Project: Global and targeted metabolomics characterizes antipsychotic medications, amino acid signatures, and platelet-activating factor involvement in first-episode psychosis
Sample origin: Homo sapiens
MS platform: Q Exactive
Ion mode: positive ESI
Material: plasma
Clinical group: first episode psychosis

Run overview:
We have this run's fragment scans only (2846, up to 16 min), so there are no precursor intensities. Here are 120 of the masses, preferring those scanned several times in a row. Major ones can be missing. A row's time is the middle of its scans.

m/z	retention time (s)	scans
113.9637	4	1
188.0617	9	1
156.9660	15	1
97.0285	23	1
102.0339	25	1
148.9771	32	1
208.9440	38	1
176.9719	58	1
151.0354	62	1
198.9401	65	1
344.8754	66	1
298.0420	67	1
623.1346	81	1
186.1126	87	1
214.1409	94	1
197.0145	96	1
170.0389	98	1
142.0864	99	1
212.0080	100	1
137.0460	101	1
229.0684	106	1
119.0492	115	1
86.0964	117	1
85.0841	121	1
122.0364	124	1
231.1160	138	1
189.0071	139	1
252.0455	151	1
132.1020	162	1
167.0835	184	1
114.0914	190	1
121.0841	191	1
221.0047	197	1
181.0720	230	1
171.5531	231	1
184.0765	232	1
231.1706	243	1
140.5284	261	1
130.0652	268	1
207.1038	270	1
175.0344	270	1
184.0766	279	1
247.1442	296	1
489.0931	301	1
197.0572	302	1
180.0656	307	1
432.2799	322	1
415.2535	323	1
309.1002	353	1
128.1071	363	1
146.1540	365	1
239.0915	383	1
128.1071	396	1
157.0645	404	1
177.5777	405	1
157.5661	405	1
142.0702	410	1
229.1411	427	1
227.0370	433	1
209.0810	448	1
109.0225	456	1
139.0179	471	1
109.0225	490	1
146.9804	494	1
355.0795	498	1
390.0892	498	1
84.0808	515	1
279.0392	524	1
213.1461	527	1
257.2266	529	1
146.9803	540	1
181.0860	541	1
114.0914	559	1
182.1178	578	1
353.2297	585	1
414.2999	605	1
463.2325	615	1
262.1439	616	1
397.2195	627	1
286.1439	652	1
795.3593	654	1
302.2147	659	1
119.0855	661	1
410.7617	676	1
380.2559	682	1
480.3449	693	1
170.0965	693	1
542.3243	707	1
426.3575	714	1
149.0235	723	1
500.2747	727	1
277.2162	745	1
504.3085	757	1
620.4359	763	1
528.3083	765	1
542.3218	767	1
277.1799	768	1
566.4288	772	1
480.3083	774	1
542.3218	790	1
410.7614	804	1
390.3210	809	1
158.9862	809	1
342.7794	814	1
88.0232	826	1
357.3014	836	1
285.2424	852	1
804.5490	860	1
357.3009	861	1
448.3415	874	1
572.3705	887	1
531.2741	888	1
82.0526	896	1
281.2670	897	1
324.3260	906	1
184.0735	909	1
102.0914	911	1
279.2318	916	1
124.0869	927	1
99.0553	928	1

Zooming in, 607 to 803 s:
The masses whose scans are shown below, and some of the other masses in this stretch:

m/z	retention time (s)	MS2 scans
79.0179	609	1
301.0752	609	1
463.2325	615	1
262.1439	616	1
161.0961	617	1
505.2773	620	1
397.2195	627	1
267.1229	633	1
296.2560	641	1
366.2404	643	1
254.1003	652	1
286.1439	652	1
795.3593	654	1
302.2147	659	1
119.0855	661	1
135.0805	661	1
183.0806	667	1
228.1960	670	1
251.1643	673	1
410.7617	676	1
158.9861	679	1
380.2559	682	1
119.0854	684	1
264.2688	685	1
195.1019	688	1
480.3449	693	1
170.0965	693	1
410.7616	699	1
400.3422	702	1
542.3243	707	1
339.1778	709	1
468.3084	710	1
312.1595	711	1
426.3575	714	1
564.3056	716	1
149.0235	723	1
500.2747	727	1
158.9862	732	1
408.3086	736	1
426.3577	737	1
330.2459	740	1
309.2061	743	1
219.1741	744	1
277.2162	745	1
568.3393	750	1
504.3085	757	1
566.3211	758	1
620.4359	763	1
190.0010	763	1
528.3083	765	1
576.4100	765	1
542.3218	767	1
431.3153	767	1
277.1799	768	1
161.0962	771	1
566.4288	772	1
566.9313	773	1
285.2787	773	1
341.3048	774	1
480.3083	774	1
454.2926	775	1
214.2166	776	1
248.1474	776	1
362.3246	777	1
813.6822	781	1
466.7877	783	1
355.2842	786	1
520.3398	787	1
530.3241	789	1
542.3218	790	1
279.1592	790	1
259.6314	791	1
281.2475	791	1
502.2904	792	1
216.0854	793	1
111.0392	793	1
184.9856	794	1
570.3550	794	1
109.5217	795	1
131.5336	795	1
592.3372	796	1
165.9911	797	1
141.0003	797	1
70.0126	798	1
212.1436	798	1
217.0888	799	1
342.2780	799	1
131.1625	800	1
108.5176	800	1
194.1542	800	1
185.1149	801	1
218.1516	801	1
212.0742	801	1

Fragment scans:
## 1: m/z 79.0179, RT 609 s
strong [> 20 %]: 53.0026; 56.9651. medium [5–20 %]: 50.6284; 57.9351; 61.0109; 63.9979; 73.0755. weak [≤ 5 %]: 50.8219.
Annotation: Composition C5H3O+; not identified further. Possibly formed in the source. Some main peaks are unassigned, so the spectrum may be mixed.

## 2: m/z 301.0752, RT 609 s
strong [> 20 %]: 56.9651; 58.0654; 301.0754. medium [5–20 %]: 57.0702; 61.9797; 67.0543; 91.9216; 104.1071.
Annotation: Composition C18H15NaOP+; not identified further. This ion alone may not settle the call.

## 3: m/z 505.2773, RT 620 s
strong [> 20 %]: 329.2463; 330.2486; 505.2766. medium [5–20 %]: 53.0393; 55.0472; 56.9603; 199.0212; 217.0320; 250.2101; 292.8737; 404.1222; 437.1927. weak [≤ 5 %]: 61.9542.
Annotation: Mass differences fit C6H8O6 to 329.2463. Likely formula C26H42O8 ([M+Na]+, ion C26H42NaO8+). This scan alone may not settle the call.

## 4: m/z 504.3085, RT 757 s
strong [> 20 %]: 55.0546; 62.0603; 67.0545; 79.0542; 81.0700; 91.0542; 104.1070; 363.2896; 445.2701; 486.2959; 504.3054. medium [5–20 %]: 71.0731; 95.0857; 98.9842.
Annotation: Mass differences fit C2H8NO4P to 363.2896. Fragments with one fitting formula: 104.1070 C5H14NO+, 81.0700 C6H9+, 67.0545 C5H7+, 62.0603 C2H8NO+, 55.0546 C4H7+. Commonly read as 104.1070 (choline), though other structures fit. Ranked ion formulas (unconfirmed): C27H42N3O6+, score 0.10.

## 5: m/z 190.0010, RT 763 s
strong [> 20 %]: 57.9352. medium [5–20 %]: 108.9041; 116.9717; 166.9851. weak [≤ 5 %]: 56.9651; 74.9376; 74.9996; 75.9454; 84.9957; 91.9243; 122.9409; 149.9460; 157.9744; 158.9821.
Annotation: Likely inorganic or metal-containing ion.

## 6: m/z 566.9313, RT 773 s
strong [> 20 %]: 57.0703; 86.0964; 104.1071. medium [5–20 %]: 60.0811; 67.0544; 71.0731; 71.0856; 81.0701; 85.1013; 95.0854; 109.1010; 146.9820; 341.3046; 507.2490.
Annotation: Fragments with one fitting formula: 104.1071 C5H14NO+, 86.0964 C5H12N+, 71.0856 C5H11+, 67.0544 C5H7+, 57.0703 C4H9+. Commonly read as 104.1071 (choline), 86.0964 (leucine or isoleucine immonium), though other structures fit.

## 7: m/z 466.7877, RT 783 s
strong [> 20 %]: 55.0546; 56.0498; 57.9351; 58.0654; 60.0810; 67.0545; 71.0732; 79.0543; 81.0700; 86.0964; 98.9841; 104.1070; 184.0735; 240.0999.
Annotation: Fragments with one fitting formula: 104.1070 C5H14NO+, 86.0964 C5H12N+, 81.0700 C6H9+, 67.0545 C5H7+, 58.0654 C3H8N+. Commonly read as 104.1070 (choline), though other structures fit.

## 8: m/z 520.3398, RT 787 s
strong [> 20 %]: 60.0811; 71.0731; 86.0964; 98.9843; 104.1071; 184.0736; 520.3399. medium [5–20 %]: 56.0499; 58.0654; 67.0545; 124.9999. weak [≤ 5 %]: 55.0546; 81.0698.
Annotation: Fragments are those of a lysophosphatidylcholine. Mass fits LPC 18:2, C26H50NO7P, as [M+H]+. Double-bond position and branching are not determined.

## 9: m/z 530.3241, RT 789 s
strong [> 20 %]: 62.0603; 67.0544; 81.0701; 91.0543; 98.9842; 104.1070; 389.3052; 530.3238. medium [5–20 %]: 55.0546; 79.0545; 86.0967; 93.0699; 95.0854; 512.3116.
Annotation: LPE 22:4, C27H48NO7P, [M+H]+; lysophosphatidylethanolamine by its class-specific fragments.

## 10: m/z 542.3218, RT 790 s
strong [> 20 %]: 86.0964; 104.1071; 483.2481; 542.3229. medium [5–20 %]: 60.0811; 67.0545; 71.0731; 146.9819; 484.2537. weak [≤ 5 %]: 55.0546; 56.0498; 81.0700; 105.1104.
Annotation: Appears at about the same time as scan 8, and together they fit one molecule, C26H50NO7P, as [M+H]+ there and [M+Na]+ here. That would make the ion C26H50NNaO7P+.

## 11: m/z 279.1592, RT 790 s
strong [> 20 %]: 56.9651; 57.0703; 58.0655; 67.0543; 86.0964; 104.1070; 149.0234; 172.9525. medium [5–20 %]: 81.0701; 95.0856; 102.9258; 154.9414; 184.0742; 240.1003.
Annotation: Fragments with one fitting formula: 104.1070 C5H14NO+, 86.0964 C5H12N+, 67.0543 C5H7+, 58.0655 C3H8N+, 57.0703 C4H9+. Commonly read as 104.1070 (choline), though other structures fit.

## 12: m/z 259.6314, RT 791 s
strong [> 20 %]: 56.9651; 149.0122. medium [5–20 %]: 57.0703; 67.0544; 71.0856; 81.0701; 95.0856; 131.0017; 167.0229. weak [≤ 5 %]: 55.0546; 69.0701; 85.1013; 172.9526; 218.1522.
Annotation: Fragments with one fitting formula: 57.0703 C4H9+.

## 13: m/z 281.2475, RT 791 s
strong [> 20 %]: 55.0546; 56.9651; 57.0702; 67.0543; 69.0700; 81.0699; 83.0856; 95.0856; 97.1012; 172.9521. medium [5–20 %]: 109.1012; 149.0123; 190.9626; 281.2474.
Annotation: Composition C18H33O2+; not identified further. Class: Fatty Acyls.

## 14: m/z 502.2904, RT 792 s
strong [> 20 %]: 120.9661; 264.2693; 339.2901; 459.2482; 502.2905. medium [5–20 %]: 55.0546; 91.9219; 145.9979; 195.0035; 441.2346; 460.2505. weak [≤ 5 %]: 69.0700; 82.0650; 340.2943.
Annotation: Likely formula C23H46NO7P ([M+Na]+, ion C23H46NNaO7P+).

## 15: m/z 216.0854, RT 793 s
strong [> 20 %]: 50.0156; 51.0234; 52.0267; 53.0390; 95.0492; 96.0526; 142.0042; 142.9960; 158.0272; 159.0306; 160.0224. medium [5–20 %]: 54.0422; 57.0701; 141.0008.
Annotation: Mass differences fit C4H8 to 160.0224. Fragments with one fitting formula: 95.0492 C6H7O+, 57.0701 C4H9+, 53.0390 C4H5+, 51.0234 C4H3+.

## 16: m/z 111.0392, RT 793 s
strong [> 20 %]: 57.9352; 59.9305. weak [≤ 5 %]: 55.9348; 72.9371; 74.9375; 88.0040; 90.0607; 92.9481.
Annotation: Likely inorganic or metal-containing ion.

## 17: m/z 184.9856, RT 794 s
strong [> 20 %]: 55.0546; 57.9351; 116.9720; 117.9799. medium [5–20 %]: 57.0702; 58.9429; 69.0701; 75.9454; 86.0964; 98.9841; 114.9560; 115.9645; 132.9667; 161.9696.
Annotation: Likely inorganic or metal-containing ion.

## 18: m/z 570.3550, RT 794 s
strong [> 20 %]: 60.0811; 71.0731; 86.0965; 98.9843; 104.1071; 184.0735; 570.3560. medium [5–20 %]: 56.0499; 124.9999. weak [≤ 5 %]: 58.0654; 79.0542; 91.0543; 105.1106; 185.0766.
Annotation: Level 3: LPC 22:5 | C30H52NO7P | [M+H]+.

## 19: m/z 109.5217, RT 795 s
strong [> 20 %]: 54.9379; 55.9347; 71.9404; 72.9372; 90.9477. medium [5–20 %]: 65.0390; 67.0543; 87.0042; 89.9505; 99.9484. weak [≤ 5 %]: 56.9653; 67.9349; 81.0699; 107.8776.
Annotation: Likely inorganic or metal-containing ion.

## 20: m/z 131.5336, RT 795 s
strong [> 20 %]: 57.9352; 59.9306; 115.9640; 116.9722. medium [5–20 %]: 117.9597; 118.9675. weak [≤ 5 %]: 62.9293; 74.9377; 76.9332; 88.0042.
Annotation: Likely inorganic or metal-containing ion.

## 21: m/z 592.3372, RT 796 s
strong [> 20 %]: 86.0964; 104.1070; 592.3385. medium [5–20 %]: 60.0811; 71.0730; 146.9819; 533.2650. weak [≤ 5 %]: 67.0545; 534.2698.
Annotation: Elutes with scan 18, and the two masses fit one molecule, C30H52NO7P, as [M+H]+ there and [M+Na]+ here. Mass differences fit C3H9N to 533.2650. Tentatively the lipid LPC 22:5 (C30H52NO7P, [M+Na]+).

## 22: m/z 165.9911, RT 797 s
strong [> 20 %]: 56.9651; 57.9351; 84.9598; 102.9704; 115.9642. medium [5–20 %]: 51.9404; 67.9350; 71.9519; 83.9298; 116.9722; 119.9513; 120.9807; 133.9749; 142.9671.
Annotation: Likely inorganic or metal-containing ion.

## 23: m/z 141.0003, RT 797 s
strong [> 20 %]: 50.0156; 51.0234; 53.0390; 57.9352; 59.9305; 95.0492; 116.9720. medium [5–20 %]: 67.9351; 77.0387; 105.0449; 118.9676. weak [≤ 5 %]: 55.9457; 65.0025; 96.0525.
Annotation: Composition C6H5O2S+; not identified further. Some main peaks are unassigned, so the spectrum may be mixed.

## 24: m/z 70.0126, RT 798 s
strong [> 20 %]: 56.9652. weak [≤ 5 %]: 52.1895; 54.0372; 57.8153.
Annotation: Likely inorganic or metal-containing ion. This scan alone may not settle the call.

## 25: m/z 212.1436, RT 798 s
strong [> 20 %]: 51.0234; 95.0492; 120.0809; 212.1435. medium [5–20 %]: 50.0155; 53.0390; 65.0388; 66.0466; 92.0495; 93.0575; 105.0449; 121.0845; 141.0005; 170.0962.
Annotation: [M+H]+ of C15H17N; best candidate, uncertain: N-phenyl-4-propan-2-ylaniline, CC(C)c1ccc(Nc2ccccc2)cc1.
Chance of each structure for C15H17N [M+H]+: N-phenyl-4-propan-2-ylaniline, CC(C)c1ccc(Nc2ccccc2)cc1 61%; none of these 39%

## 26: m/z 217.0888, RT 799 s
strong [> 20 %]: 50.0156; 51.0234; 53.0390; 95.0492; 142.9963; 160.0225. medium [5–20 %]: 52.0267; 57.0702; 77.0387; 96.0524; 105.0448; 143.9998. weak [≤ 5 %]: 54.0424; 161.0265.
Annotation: Fragments with one fitting formula: 95.0492 C6H7O+, 57.0702 C4H9+, 53.0390 C4H5+, 51.0234 C4H3+. Ranked ion formulas (unconfirmed): C10H17O3S+, score 0.16.

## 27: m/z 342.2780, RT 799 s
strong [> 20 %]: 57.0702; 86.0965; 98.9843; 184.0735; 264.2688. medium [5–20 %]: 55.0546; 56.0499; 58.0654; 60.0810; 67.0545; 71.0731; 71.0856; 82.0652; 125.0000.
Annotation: Fragments with one fitting formula: 86.0965 C5H12N+, 82.0652 C5H8N+, 60.0810 C3H10N+, 57.0702 C4H9+, 56.0499 C3H6N+.

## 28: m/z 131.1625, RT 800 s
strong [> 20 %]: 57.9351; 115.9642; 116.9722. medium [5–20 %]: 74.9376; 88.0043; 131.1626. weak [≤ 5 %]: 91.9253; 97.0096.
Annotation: Likely inorganic or metal-containing ion.

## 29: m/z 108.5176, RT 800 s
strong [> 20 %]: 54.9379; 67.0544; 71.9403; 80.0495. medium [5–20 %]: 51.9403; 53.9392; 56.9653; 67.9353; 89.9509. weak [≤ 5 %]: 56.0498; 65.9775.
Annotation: Likely inorganic or metal-containing ion.

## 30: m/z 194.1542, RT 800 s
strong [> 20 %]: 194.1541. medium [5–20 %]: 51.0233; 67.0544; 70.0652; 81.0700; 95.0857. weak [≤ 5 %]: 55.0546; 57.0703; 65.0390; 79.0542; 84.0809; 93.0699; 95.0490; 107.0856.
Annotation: Tentative composition C12H20NO+.

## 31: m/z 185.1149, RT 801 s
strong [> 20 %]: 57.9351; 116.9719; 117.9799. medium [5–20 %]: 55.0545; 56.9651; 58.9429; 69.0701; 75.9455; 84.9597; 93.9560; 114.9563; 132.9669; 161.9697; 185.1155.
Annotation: Unassigned.

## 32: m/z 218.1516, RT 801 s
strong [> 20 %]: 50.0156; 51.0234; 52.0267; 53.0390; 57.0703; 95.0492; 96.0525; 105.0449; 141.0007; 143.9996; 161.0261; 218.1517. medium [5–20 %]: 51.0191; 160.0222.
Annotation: Likely formula C12H21NO ([M+Na]+, ion C12H21NNaO+). This ion alone may not settle the call.

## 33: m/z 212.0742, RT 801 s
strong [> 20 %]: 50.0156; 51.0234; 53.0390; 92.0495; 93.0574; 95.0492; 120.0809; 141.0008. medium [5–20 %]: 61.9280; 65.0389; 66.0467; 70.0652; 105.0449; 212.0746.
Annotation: [M+H]+ of C10H13NO2S; best candidate, uncertain: 1-(benzenesulfonyl)pyrrolidine, O=S(=O)(c1ccccc1)N1CCCC1. This spectrum alone may not be enough to confirm it.
Chance of each structure for C10H13NO2S [M+H]+: 1-(benzenesulfonyl)pyrrolidine, O=S(=O)(c1ccccc1)N1CCCC1 51%; none of these 49%

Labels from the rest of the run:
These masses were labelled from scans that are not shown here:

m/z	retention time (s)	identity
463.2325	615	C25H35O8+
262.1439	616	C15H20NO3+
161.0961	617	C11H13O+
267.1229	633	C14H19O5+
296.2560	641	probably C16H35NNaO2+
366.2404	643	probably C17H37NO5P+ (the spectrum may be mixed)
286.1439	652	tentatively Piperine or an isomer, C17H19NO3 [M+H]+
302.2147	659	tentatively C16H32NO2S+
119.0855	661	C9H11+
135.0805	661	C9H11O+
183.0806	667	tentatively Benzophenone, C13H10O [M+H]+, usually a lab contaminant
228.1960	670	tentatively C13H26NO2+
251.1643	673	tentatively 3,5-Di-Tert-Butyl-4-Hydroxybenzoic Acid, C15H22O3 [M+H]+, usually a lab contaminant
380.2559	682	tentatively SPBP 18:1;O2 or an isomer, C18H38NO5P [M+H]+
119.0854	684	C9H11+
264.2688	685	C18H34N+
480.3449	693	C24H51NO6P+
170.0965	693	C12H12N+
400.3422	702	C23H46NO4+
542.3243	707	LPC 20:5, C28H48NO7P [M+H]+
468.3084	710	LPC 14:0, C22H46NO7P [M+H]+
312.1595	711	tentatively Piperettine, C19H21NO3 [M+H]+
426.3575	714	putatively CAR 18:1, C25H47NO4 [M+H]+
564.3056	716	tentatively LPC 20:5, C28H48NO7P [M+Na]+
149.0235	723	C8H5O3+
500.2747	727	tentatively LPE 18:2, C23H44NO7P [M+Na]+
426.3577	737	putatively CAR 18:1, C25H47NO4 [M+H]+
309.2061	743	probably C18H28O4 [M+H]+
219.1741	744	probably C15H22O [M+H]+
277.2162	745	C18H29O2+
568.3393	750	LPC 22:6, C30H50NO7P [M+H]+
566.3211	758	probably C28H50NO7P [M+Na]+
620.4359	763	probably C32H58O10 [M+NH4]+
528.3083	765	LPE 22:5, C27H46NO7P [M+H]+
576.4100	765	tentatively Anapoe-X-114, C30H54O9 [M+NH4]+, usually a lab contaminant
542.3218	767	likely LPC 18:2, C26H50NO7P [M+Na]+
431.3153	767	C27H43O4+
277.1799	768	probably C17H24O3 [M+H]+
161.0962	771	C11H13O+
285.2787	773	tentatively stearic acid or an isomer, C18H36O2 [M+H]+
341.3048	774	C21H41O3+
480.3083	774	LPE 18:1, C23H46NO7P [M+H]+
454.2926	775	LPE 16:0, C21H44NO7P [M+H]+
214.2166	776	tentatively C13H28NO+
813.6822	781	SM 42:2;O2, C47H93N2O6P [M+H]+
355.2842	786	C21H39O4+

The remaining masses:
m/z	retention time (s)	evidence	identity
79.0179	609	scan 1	probably C5H3O+ (the spectrum may be mixed)
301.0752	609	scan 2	probably C18H15NaOP+
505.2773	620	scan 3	probably C26H42O8 [M+Na]+
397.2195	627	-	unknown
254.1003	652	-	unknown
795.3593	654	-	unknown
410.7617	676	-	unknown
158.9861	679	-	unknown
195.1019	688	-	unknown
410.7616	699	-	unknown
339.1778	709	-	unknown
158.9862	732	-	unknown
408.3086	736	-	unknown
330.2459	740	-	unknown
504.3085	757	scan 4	unknown
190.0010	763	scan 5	probably an inorganic or metal-containing ion
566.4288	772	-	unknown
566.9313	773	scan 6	unknown
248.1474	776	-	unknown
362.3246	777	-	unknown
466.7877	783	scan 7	unknown
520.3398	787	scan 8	LPC 18:2, C26H50NO7P [M+H]+
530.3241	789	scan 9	LPE 22:4, C27H48NO7P [M+H]+
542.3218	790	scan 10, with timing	probably [M+Na]+ of the molecule that gives 520.3398 (LPC 18:2)
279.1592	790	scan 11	unknown
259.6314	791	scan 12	unknown
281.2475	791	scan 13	C18H33O2+
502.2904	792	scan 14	probably C23H46NO7P [M+Na]+
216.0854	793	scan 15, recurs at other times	unknown (perhaps background, or a peak's tail)
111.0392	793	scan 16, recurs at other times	probably an inorganic or metal-containing ion (perhaps background, or a peak's tail)
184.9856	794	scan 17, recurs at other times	probably an inorganic or metal-containing ion (perhaps background, or a peak's tail)
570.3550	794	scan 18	LPC 22:5, C30H52NO7P [M+H]+
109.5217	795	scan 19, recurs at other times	probably an inorganic or metal-containing ion (perhaps background, or a peak's tail)
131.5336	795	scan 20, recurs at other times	probably an inorganic or metal-containing ion (perhaps background, or a peak's tail)
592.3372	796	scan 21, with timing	probably [M+Na]+ of the molecule that gives 570.3550 (LPC 22:5)
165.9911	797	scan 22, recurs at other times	probably an inorganic or metal-containing ion (perhaps background, or a peak's tail)
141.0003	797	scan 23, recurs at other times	probably C6H5O2S+ (the spectrum may be mixed) (perhaps background, or a peak's tail)
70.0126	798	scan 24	probably an inorganic or metal-containing ion
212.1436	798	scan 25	tentatively N-phenyl-4-propan-2-ylaniline, C15H17N [M+H]+, usually a lab contaminant
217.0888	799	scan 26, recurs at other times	unknown (perhaps background, or a peak's tail)
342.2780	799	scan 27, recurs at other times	unknown (perhaps background, or a peak's tail)
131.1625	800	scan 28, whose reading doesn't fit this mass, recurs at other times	unknown (perhaps background, or a peak's tail)
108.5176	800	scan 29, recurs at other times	probably an inorganic or metal-containing ion (perhaps background, or a peak's tail)
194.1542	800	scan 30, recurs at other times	tentatively C12H20NO+ (perhaps background, or a peak's tail)
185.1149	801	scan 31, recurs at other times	unknown (perhaps background, or a peak's tail)
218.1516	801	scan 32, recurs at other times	probably C12H21NO [M+Na]+ (perhaps background, or a peak's tail)
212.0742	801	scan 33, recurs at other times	tentatively 1-(benzenesulfonyl)pyrrolidine, C10H13NO2S [M+H]+ (perhaps background, or a peak's tail)

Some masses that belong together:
- At 787 s, 2 masses probably come from one molecule, LPC 18:2 (C26H50NO7P): 520.3398 [M+H]+ and 542.3218 [M+Na]+.
- At 794 s, 2 masses probably come from one molecule, LPC 22:5 (C30H52NO7P): 570.3550 [M+H]+ and 592.3372 [M+Na]+.